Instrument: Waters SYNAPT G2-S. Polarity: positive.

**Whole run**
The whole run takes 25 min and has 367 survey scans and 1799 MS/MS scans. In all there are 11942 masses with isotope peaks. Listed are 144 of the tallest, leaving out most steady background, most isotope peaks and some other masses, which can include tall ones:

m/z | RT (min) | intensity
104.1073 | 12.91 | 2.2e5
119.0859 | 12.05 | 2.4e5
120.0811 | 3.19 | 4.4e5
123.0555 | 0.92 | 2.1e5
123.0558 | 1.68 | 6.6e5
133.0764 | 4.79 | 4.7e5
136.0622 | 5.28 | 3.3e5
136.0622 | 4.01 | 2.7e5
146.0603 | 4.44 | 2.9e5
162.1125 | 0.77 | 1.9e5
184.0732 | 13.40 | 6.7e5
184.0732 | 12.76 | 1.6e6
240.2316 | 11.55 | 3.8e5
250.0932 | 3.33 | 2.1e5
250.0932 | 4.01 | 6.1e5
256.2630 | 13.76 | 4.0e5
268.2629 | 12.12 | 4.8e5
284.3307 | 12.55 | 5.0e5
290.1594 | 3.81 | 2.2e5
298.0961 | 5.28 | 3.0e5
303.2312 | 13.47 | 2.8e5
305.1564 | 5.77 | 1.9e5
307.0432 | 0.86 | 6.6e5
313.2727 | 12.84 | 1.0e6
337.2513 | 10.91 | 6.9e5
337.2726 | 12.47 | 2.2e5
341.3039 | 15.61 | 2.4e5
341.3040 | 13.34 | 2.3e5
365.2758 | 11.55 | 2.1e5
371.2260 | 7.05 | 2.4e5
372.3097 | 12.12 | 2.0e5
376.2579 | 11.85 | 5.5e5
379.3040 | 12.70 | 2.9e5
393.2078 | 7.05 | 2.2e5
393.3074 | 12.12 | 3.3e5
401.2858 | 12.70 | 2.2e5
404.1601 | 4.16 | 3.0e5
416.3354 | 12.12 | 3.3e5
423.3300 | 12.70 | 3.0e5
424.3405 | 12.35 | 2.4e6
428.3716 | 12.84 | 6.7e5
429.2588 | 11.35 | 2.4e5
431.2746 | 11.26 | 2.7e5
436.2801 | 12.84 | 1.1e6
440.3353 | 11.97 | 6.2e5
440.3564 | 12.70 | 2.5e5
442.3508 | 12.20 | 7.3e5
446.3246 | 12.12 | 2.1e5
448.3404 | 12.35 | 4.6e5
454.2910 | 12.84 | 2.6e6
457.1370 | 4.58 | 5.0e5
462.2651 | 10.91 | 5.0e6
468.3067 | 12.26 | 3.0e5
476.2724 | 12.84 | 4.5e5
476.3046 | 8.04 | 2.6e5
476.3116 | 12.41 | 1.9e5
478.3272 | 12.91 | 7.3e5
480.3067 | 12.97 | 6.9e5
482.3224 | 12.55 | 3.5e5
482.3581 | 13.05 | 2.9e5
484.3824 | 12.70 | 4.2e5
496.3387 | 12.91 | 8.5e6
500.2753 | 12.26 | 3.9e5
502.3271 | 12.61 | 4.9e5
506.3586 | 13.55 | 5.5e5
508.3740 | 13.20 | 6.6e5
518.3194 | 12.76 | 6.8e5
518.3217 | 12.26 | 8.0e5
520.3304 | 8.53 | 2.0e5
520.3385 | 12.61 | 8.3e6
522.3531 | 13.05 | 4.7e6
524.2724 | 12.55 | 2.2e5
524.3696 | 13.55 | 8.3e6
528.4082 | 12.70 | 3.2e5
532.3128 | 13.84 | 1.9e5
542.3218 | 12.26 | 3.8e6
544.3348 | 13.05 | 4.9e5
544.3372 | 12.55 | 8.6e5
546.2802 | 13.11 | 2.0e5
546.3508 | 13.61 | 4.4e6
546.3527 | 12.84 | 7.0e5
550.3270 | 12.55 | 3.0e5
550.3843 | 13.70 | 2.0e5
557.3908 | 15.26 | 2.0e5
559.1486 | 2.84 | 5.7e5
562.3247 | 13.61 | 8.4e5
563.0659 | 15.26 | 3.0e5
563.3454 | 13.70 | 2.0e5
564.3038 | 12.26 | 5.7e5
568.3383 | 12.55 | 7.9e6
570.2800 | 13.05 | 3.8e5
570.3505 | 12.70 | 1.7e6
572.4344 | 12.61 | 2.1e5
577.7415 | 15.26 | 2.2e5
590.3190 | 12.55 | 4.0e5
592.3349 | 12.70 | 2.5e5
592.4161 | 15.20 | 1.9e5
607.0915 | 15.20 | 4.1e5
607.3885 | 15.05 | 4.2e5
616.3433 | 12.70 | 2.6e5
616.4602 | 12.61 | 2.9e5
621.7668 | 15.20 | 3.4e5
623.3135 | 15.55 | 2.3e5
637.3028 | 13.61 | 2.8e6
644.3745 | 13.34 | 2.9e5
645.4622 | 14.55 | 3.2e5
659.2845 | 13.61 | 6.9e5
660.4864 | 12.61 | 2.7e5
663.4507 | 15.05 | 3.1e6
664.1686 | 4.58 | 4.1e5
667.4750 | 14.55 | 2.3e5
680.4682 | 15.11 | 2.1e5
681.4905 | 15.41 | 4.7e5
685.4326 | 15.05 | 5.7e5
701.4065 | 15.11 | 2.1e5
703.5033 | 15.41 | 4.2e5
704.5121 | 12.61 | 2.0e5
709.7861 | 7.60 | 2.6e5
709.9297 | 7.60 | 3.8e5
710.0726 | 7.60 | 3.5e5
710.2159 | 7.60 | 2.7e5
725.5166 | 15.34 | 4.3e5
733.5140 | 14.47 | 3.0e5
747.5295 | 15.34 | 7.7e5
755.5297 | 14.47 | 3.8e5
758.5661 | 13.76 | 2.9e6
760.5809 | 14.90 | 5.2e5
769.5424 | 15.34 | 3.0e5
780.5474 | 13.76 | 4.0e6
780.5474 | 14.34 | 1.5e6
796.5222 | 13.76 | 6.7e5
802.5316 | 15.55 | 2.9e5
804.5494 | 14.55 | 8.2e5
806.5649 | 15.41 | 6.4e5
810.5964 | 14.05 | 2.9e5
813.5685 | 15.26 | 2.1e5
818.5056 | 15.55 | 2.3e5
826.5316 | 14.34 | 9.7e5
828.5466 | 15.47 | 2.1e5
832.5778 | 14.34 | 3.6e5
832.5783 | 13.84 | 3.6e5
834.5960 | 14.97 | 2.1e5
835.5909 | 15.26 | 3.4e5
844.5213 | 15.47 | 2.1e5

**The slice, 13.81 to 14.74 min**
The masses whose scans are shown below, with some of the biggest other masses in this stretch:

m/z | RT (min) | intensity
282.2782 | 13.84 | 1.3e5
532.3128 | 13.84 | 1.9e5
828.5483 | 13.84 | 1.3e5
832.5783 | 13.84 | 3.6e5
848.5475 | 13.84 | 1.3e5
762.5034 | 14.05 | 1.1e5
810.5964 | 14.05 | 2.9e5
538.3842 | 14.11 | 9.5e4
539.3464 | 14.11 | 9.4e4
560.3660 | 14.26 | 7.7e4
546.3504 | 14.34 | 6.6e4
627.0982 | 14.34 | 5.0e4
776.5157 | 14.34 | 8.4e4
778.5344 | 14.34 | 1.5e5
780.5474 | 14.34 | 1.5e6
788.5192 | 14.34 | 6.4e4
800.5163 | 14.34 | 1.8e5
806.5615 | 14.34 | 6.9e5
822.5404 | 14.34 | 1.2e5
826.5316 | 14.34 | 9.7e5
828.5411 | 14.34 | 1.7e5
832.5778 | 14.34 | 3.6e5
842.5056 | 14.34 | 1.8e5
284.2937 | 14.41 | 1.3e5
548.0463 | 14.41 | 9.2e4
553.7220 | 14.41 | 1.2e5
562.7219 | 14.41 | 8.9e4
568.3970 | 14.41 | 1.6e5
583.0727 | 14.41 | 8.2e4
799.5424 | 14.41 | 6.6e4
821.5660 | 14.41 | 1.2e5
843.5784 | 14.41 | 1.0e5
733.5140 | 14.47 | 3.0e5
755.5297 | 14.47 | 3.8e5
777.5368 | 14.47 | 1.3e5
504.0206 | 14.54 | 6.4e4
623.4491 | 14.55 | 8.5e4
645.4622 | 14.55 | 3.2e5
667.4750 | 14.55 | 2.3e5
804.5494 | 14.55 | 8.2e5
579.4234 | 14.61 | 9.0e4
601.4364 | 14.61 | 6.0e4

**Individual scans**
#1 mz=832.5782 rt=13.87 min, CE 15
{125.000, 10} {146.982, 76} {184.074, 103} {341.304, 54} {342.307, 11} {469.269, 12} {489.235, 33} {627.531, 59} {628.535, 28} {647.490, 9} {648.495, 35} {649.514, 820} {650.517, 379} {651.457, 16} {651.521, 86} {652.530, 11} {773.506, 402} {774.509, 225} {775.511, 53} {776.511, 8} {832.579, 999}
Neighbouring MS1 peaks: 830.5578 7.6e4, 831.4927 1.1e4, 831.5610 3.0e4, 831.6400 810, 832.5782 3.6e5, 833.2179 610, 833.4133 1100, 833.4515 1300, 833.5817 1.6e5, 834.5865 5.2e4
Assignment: Ion formula probably C46H84NNaO8P+.
Fragment ions: 832.579 = precursor; 774.509 = C42H74NNaO8P+ (loss of C4H10); 773.506 = C43H75NaO8P+ (loss of C3H9N); 341.304 = C21H41O3+; 146.982 = C2H5NaO4P+

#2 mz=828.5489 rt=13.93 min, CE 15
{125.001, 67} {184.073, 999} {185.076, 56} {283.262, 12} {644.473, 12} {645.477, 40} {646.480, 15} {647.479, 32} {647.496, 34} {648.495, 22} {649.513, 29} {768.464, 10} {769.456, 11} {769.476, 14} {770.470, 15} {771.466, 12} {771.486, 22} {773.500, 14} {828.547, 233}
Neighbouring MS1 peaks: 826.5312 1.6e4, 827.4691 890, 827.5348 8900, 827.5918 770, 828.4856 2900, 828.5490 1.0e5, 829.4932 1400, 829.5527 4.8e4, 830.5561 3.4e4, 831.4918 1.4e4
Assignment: Likely the lipid PC 40:9 (C48H78NO8P, [M+H]+).
Fragment ions: 828.547 = precursor; 184.073 = C5H15NO4P+; 125.001 = C2H6O4P+

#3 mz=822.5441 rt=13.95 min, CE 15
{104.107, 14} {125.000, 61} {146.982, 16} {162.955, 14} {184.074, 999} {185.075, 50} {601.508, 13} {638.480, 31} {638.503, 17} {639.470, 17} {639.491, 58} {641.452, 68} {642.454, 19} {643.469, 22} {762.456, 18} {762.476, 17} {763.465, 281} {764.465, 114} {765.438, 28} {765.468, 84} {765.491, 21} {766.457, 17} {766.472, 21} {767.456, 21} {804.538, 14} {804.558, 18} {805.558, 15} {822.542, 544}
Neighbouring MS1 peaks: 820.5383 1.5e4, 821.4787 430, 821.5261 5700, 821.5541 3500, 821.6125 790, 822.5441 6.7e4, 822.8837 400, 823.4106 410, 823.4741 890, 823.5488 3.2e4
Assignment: Ion formula probably C44H82KNO8P+. This ion alone may not settle the call.
Fragment ions: 822.542 = precursor; 763.465 = C41H73KO8P+ (loss of C3H9N)

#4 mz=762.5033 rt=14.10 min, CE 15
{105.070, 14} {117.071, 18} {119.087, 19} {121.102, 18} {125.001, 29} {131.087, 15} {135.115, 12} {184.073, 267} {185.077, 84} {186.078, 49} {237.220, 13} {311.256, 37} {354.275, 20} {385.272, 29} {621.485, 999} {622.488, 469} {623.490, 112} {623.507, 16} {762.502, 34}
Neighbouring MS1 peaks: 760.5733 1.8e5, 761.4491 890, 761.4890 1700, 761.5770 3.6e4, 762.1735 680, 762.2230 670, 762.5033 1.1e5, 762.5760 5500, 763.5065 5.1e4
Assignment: Composition C43H73NO8P+; not identified further.

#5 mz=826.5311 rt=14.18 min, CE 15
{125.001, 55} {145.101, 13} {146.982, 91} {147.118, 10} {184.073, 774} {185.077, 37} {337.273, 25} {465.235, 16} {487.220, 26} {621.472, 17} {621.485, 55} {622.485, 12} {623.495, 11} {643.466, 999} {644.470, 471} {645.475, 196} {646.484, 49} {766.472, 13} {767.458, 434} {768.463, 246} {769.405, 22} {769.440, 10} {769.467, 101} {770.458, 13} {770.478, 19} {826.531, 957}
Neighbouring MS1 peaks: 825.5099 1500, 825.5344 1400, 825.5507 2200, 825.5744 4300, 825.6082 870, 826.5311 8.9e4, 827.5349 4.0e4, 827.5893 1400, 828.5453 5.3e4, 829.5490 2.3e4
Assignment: C46H78NNaO8P+; most likely C46H78NO8P as [M+Na]+. No structure assigned. Class: Glycerophospholipids. A better scan would help confirm this.
Fragment ions: 826.531 = precursor; 768.463 = C42H68NNaO8P+ (loss of C4H10); 146.982 = C2H5NaO4P+

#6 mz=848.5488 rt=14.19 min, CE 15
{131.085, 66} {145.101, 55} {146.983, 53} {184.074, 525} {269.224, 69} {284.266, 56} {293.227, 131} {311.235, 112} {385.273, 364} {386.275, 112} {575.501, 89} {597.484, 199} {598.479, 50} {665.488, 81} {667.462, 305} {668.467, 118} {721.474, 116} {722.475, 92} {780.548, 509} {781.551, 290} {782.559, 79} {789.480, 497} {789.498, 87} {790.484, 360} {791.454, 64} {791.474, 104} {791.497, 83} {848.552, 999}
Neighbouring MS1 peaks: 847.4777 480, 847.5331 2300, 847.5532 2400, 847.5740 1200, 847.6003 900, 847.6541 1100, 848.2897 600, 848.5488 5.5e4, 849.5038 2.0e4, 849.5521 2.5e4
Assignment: Losses from the precursor: C3H9N to 789.480. Fragments with one fitting formula: 145.101 C11H13+, 131.085 C10H11+.

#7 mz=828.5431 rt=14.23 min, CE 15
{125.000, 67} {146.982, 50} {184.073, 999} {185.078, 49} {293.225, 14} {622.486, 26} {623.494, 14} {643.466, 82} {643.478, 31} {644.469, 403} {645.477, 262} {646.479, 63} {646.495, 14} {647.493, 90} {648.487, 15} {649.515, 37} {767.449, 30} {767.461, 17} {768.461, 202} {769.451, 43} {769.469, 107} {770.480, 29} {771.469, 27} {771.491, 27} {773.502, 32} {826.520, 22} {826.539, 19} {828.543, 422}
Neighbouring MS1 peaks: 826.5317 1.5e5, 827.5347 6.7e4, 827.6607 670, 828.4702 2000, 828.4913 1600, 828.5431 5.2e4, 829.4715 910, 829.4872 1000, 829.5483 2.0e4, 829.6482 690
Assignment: Composition C46H80NNaO8P+; not identified further. A better scan would help confirm this.
Fragment ions: 146.982 = C2H5NaO4P+

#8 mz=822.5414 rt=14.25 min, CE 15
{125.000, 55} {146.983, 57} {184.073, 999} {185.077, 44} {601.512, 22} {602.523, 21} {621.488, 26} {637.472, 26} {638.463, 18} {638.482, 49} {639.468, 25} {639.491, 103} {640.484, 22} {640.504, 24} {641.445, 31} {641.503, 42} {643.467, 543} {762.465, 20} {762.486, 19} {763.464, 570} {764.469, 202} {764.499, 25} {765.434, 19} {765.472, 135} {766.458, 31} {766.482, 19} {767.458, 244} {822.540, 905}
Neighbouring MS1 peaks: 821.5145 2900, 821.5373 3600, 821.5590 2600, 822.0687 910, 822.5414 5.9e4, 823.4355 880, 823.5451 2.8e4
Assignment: A weak lead: PC 36:3, C44H82NO8P, [M+K]+. This ion alone may not settle the call.
Fragment ions: 822.540 = precursor; 765.472 = C40H73KNO8P+•; 763.464 = C41H73KO8P+ (loss of C3H9N)

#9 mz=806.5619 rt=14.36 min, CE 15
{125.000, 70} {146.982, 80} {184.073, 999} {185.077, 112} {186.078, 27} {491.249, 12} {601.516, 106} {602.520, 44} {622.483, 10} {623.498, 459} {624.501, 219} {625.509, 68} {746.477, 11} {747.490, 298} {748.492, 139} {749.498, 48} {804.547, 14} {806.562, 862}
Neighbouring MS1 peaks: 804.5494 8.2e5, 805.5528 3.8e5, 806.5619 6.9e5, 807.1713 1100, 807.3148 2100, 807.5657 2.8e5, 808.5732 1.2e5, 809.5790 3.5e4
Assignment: Elutes with scan 8, and together they fit one molecule, C44H82NO8P, as [M+K]+ there and [M+Na]+ here. From this scan alone: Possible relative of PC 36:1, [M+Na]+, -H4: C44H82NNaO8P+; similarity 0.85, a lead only. Losses from the precursor: C3H9N to 747.490.

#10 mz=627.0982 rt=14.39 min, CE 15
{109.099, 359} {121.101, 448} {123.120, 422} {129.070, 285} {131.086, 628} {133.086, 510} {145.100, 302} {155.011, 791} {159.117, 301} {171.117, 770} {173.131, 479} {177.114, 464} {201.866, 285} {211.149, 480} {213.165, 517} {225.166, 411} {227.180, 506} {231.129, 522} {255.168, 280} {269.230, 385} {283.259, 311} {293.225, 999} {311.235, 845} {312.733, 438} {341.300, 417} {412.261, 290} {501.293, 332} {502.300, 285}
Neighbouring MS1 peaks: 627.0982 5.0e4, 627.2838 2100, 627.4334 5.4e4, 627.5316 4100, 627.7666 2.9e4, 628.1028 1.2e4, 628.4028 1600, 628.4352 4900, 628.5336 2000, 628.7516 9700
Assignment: Fragments with one fitting formula: 171.117 C13H15+, 131.086 C10H11+. The spectrum may be mixed.

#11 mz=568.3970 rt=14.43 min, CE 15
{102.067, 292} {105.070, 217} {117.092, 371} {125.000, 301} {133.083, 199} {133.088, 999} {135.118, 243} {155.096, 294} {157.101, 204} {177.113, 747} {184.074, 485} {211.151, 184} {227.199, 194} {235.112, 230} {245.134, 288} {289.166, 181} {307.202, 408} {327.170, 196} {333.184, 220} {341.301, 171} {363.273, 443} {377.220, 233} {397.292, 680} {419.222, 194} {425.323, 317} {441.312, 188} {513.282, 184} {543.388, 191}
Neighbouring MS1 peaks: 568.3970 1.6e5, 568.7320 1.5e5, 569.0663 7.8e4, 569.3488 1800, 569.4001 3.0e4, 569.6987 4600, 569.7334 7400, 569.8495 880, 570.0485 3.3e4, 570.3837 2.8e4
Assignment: Fragments with one fitting formula: 157.101 C12H13+, 135.118 C10H15+, 105.070 C8H9+. The spectrum may be mixed.

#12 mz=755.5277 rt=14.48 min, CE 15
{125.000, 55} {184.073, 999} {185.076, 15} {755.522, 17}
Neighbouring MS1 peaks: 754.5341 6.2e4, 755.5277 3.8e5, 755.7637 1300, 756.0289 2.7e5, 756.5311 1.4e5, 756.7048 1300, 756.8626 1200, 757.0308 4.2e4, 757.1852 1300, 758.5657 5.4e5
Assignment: Reads as multiply charged ion. This ion alone may not settle the call.

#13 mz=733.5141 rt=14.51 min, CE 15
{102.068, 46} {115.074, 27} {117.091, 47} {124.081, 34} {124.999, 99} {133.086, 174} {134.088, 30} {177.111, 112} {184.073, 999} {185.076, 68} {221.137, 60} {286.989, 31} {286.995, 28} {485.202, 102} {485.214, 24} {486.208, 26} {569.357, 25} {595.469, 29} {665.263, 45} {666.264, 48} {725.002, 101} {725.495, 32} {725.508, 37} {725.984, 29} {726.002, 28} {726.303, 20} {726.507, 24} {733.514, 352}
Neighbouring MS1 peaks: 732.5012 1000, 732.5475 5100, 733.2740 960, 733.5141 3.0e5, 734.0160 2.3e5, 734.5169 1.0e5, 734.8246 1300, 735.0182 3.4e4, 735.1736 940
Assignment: Reads as multiply charged ion. This ion alone may not settle the call.

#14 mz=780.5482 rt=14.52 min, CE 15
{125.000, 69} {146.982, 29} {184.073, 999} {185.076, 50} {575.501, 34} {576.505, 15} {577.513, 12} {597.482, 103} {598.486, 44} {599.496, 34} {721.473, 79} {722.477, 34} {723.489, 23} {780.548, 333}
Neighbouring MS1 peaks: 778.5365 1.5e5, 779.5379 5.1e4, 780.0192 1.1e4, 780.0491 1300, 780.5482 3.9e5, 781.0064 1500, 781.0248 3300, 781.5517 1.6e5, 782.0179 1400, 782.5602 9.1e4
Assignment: Ion formula probably C42H80NNaO8P+.

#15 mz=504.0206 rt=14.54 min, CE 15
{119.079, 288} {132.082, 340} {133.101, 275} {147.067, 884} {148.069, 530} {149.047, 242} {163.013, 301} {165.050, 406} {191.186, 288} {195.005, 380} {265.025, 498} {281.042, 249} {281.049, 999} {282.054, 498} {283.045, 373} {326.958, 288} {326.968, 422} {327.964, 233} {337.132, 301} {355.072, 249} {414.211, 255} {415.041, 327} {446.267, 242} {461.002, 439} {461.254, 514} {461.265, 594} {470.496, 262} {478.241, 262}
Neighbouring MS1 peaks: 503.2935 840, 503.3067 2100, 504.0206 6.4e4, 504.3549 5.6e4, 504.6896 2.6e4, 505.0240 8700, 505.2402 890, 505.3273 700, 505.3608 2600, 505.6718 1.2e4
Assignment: Fragments with one fitting formula: 133.101 C10H13+, 132.082 C9H10N+. The spectrum may be mixed.

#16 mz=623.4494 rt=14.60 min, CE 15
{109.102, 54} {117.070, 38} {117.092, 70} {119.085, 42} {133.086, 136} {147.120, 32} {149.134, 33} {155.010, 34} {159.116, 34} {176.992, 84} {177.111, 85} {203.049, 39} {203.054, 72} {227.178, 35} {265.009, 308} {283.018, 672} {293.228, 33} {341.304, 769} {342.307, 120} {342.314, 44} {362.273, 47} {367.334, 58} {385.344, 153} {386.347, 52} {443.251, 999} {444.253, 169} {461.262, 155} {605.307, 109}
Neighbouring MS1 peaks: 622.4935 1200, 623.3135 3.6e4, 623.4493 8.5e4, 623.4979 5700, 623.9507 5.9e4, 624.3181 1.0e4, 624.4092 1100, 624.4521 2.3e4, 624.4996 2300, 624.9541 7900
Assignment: Fragments with one fitting formula: 117.092 C6H13O2+, 109.102 C8H13+. The spectrum may be mixed.

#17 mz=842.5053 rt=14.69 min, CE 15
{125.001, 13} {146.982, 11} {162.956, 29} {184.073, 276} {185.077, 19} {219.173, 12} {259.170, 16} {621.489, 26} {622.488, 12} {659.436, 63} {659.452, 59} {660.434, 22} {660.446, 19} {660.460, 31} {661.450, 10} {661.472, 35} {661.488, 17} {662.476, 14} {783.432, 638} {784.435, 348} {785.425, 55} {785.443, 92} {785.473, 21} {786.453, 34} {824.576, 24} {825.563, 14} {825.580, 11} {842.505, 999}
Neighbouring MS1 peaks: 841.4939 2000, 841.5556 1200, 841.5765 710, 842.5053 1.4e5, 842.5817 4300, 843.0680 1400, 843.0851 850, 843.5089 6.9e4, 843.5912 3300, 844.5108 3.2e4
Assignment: This mass peaks at the same time as that of scan 5, and together they fit one molecule, C46H78NO8P, as [M+Na]+ there and [M+K]+ here. The ion is then C46H78KNO8P+.
Fragment ions: 842.505 = precursor; 786.453 = C42H70KNO8P+ (loss of C4H8); 785.443 = C42H69KNO8P+•; 784.435 = C42H68KNO8P+ (loss of C4H10); 162.956 = C2H5KO4P+

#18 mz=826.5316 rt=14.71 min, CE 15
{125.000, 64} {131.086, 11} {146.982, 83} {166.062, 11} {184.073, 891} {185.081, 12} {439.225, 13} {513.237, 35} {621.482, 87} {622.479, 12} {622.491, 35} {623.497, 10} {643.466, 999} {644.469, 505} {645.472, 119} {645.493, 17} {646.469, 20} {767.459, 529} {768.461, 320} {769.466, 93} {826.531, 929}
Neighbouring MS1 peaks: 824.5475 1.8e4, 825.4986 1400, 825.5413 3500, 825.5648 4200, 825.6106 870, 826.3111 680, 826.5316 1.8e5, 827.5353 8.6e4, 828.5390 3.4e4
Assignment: Likely the lipid PC 38:7 (C46H78NO8P, [M+Na]+). This ion alone may not settle the call.
Fragment ions: 826.531 = precursor; 768.461 = C42H68NNaO8P+ (loss of C4H10); 767.459 = C43H69NaO8P+ (loss of C3H9N); 146.982 = C2H5NaO4P+

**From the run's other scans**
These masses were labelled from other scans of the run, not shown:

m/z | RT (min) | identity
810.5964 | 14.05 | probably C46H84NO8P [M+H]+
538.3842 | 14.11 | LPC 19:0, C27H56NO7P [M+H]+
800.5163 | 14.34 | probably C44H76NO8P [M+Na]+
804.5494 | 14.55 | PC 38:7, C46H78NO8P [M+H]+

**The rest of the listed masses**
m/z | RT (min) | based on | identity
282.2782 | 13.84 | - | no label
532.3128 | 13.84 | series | probably a PEG-type polymer or detergent, in a series 44.026 Da apart in neutral mass
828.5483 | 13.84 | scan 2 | likely PC 40:9, C48H78NO8P [M+H]+
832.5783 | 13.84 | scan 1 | tentatively C46H84NNaO8P+
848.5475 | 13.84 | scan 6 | no label
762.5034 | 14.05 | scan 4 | probably C43H73NO8P+
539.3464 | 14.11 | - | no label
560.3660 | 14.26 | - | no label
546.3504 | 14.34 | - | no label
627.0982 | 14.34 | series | probably a PEG-type polymer or detergent, in a series 44.026 Da apart in neutral mass
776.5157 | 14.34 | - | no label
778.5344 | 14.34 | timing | probably [M+H]+ of the molecule that gives 800.5163 (C44H76NO8P)
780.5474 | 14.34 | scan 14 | tentatively C42H80NNaO8P+
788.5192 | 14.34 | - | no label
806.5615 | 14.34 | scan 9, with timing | probably [M+Na]+ of the molecule that gives 822.5404 (tentatively PC 36:3)
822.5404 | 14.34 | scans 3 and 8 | tentatively PC 36:3, C44H82NO8P [M+K]+
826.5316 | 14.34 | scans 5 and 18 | likely PC 38:7, C46H78NO8P [M+Na]+
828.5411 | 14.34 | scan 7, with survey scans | probably an isotope peak of 826.5316, and not the ion that its scan alone suggests
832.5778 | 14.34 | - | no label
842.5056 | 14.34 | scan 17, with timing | probably [M+K]+ of the molecule that gives 826.5316 (likely PC 38:7)
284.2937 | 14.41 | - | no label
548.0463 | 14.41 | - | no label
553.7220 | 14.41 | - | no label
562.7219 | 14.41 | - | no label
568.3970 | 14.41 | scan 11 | no label
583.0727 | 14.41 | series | probably a PEG-type polymer or detergent, in a series 44.026 Da apart in neutral mass
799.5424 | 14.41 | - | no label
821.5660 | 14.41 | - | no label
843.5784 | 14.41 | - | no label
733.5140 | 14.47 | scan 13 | probably a multiply charged ion, in a PEG-type series, so probably a contaminant
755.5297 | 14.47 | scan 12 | probably a multiply charged ion, in a PEG-type series, so probably a contaminant
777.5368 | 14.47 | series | probably a PEG-type polymer or detergent, in a series 44.026 Da apart in neutral mass
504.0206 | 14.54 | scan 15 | no label
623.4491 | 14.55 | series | probably a PEG-type polymer or detergent, in a series 44.026 Da apart in neutral mass
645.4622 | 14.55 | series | probably a PEG-type polymer or detergent, in a series 44.026 Da apart in neutral mass
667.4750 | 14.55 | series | probably a PEG-type polymer or detergent, in a series 44.026 Da apart in neutral mass
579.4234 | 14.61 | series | probably a PEG-type polymer or detergent, in a series 44.026 Da apart in neutral mass
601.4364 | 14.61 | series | probably a PEG-type polymer or detergent, in a series 44.026 Da apart in neutral mass

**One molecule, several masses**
- At 14.34 min, 2 masses probably come from one molecule, likely PC 38:7 (C46H78NO8P): 826.5316 [M+Na]+ and 842.5056 [M+K]+.
- At 14.34 min, 2 masses probably come from one molecule, tentatively PC 36:3 (C44H82NO8P): 822.5404 [M+K]+ and 806.5615 [M+Na]+.
- At 14.34 min, 2 masses probably come from one molecule, C44H76NO8P: 800.5163 [M+Na]+ and 778.5344 [M+H]+.